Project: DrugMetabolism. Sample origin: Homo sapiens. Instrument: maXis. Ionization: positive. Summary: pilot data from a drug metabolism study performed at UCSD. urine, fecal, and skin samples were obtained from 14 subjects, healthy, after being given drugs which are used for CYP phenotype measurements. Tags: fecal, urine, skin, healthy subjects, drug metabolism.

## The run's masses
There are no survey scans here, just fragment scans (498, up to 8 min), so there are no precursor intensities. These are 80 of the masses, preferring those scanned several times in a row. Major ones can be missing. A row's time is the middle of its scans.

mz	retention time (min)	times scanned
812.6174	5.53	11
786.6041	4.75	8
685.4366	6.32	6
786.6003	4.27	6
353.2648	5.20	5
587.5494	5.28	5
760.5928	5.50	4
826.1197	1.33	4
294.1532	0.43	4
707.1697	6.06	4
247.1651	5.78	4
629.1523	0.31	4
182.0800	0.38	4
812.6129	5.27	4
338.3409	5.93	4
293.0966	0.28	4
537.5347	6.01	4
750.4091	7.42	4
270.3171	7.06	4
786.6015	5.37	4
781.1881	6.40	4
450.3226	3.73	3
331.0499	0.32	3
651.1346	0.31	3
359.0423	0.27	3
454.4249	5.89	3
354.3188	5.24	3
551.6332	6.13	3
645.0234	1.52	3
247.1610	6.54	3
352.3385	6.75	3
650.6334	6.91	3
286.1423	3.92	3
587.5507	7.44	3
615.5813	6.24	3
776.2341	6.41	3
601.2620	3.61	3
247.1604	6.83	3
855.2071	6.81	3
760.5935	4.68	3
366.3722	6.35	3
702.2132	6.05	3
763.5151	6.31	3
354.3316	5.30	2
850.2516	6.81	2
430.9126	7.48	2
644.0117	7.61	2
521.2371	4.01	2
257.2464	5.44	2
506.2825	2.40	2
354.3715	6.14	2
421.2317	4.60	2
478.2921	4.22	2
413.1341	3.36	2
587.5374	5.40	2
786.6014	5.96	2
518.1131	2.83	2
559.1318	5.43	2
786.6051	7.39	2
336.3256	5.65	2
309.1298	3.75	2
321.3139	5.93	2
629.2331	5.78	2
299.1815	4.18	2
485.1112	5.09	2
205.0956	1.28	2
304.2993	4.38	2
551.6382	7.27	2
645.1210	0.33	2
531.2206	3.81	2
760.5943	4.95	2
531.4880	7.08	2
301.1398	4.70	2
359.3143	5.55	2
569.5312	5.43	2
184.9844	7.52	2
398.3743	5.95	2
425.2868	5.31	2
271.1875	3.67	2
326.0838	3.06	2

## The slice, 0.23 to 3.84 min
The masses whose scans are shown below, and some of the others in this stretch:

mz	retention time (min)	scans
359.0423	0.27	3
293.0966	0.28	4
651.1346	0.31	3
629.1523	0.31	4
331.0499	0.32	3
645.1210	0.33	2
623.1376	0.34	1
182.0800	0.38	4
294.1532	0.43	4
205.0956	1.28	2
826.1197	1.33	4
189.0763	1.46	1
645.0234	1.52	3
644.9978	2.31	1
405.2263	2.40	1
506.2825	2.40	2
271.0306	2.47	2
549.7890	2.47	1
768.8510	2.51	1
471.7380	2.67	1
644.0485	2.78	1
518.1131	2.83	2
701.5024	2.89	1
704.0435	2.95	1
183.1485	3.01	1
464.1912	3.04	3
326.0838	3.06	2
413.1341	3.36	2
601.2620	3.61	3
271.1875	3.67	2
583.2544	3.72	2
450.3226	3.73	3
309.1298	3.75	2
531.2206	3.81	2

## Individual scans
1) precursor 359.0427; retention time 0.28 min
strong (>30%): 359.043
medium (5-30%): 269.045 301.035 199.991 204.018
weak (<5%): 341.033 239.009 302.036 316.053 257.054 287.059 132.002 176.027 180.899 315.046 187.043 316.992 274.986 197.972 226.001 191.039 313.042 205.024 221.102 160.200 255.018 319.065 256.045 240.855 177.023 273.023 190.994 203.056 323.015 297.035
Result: Ion formula probably C17H12ClN2O5+.
Chance of each structure for C17H11ClN2O5 [M+H]+:
O=C(O)c1ccc2ncc(C(=O)O)c(Nc3cc(Cl)ccc3O)c2c1 (22%)
O=C(O)c1ncn(-c2ccc(Oc3ccc(Cl)cc3)cc2)c1C(=O)O (5%)
none of these (73%)
Peak assignments:
359.043 C17H12ClN2O5+ (precursor)
341.033 C17H10ClN2O4+ (H2O lost)
301.035 C15H10ClN2O3+ (C2H2O2 lost)
287.059 C15H12ClN2O2+ (C2O3 lost)
257.054 C13H9N2O4+
204.018 C11H7ClNO+
176.027 C10H7ClN+

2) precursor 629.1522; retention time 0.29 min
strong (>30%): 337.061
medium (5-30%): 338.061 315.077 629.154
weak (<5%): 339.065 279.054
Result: Ranked ion formulas (unconfirmed): C30H29O15+ 0.28.

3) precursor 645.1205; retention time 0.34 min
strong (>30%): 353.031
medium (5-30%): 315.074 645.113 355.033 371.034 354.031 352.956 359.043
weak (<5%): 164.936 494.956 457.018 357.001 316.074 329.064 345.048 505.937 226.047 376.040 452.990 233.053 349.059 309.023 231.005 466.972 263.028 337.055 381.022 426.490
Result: Ranked ion formulas (unconfirmed): C20H31N4O16P2+ 0.25.

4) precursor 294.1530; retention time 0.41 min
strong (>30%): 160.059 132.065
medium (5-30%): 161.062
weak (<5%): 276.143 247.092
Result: C12H24NO7+; most likely C12H23NO7 as [M+H]+. No structure assigned.
Peak assignments:
160.059 C6H10NO4+
132.065 C5H10NO3+

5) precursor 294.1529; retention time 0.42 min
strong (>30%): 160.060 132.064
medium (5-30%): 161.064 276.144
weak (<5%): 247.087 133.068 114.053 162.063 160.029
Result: C12H24NO7+; most likely C12H23NO7 as [M+H]+. No structure assigned.
Peak assignments:
276.144 C12H22NO6+ (H2O lost)
160.060 C6H10NO4+
132.064 C5H10NO3+

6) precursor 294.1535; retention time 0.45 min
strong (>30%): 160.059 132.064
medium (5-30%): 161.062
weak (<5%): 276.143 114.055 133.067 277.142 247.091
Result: C12H24NO7+; most likely C12H23NO7 as [M+H]+. No structure assigned.
Peak assignments:
276.143 C12H22NO6+ (H2O lost)
160.059 C6H10NO4+
132.064 C5H10NO3+

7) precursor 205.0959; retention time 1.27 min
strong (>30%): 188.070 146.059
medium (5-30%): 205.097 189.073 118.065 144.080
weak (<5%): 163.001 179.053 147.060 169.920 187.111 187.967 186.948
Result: Likely Tryptophan, NC(Cc1c[nH]c2ccccc12)C(=O)O (C11H12N2O2, [M+H]+). Likely class: Indoles and derivatives.
Chance of each structure for C11H12N2O2 [M+H]+:
Tryptophan, NC(Cc1c[nH]c2ccccc12)C(=O)O (83%)
none of these (17%)
Peak assignments:
205.097 C11H13N2O2+ (precursor)
188.070 C11H10NO2+ (NH3 lost)
146.059 C9H8NO+ (C2H5NO lost)
144.080 C10H10N+ (CH3NO2 lost)
118.065 C8H8N+ (piece *c1c[nH]c2ccccc12)

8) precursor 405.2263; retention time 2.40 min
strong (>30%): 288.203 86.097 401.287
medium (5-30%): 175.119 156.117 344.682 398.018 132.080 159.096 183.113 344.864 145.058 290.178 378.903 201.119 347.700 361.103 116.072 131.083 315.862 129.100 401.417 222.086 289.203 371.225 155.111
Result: Fragments with one fitting formula: 145.058 C5H9N2O3+, 86.097 C5H12N+.

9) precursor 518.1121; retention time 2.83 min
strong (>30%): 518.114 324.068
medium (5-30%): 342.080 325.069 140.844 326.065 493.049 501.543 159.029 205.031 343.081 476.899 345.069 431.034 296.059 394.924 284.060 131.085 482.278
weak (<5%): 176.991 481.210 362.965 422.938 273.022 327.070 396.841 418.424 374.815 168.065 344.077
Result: C24H22ClFN3O7+; most likely C24H21ClFN3O7 as [M+H]+. No structure assigned.
Chance of each structure for C24H21ClFN3O7 [M+H]+:
1-hydroxymidazolam beta-glucuronide, O=C(O)C1OC(OCc2ncc3n2-c2ccc(Cl)cc2C(c2ccccc2F)=NC3)C(O)C(O)C1O (39%)
4-hydroxymidazolam beta-glucuronide, Cc1ncc2n1-c1ccc(Cl)cc1C(c1ccccc1F)=NC2OC1OC(C(=O)O)C(O)C(O)C1O (14%)
O=C(O)C1OC(OCc2cnc3n2-c2ccc(Cl)cc2C(c2ccccc2F)=NC3)C(O)C(O)C1O (12%)
none of these (35%)
Peak assignments:
518.114 C24H22ClFN3O7+ (precursor)
342.080 C18H14ClFN3O+

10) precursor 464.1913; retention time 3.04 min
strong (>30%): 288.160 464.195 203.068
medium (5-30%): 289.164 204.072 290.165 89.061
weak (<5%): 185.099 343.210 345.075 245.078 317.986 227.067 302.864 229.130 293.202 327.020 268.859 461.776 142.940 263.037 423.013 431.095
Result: Precursor loses C6H8O6 to 288.160. Fragments with one fitting formula: 89.061 C4H9O2+.

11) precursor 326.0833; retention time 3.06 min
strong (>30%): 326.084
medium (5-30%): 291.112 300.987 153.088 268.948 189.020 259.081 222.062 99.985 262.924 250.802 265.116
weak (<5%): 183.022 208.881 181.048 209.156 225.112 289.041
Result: Ion formula probably C18H14ClFN3+.

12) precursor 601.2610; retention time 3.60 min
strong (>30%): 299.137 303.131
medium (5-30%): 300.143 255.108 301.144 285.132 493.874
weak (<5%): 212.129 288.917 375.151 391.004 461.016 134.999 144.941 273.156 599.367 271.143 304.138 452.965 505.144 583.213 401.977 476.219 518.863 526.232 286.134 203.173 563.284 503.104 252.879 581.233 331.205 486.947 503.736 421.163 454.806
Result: Ion formula probably C33H37N4O7+. This scan alone may not settle the call.
Peak assignments:
255.108 C10H15N4O4+
212.129 C11H18NO3+

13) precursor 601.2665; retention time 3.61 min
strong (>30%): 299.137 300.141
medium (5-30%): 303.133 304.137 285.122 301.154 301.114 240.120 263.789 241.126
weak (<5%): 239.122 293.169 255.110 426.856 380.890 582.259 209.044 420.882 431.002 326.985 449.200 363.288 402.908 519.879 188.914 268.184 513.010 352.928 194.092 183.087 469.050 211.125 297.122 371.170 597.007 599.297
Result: C33H37N4O7+; most likely C33H36N4O7 as [M+H]+. No structure assigned. Likely class: Tetrapyrroles and derivatives.
Peak assignments:
304.137 C13H22NO7+
303.133 C16H19N2O4+
293.169 C12H25N2O6+
285.122 C16H17N2O3+
239.122 C8H19N2O6+

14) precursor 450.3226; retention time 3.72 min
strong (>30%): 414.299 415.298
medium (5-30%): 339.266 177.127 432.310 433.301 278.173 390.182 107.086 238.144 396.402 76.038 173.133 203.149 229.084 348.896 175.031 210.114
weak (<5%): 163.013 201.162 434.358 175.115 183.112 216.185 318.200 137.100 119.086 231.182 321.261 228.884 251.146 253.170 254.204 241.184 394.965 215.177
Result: C26H44NO5+; most likely C26H43NO5 as [M+H]+. No structure assigned.
Peak assignments:
432.310 C26H42NO4+ (H2O lost)
414.299 C26H40NO3+ (2 H2O lost)
339.266 C24H35O+
321.261 C17H37O5+
278.173 C16H24NO3+
238.144 C13H20NO3+
229.084 C14H13O3+
201.162 C15H21+
177.127 C12H17O+
173.133 C13H17+
119.086 C9H11+
107.086 C8H11+
76.038 C2H6NO2+

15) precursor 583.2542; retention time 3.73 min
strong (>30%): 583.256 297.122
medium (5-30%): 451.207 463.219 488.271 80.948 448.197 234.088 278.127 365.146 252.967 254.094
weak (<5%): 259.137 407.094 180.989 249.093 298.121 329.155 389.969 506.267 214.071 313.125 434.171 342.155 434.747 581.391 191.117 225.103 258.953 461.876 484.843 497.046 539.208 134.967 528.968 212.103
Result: Ion formula probably C33H35N4O6+.
Peak assignments:
583.256 C33H35N4O6+ (precursor)
463.219 C27H31N2O5+
329.155 C23H21O2+
298.121 C21H16NO+
297.122 C17H17N2O3+
278.127 C17H16N3O+
259.137 C10H19N4O4+
254.094 C19H12N+
225.103 C14H13N2O+
214.071 C9H12NO5+
212.103 C9H14N3O3+
191.117 C11H15N2O+

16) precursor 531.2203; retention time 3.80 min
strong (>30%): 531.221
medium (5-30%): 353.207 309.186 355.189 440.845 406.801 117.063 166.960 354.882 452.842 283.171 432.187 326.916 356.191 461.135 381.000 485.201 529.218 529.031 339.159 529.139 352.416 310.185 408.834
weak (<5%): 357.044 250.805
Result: Ion formula probably C26H36NaO10+.

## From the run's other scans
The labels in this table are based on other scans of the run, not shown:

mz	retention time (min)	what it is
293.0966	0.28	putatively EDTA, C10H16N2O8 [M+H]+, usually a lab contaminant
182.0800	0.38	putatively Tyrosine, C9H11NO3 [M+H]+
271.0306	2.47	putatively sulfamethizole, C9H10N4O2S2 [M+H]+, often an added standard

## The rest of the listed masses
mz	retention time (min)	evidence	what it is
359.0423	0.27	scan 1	tentatively C17H12ClN2O5+
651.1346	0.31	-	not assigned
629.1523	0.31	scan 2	not assigned
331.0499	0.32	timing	probably [M+K]+ of the molecule that gives 293.0966 (putatively EDTA), usually a lab contaminant
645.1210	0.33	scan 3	not assigned
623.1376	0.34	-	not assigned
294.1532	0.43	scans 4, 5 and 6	probably C12H23NO7 [M+H]+
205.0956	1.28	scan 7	likely Tryptophan, C11H12N2O2 [M+H]+
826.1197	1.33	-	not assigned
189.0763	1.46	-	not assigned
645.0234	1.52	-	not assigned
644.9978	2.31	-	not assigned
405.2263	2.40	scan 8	not assigned
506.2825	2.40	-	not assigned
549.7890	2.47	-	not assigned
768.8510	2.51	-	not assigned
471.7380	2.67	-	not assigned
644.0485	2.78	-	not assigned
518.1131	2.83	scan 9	probably C24H21ClFN3O7 [M+H]+
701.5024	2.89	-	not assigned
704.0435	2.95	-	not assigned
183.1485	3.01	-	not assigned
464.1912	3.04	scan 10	not assigned
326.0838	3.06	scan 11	tentatively C18H14ClFN3+
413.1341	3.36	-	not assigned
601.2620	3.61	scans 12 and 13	probably C33H36N4O7 [M+H]+
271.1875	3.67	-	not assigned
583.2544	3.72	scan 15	tentatively C33H35N4O6+
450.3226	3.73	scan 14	probably C26H43NO5 [M+H]+
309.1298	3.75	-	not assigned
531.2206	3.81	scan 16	tentatively C26H36NaO10+

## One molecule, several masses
- At 0.28 min, 2 masses probably come from one molecule, putatively EDTA (C10H16N2O8), usually a lab contaminant: 293.0966 [M+H]+ and 331.0499 [M+K]+.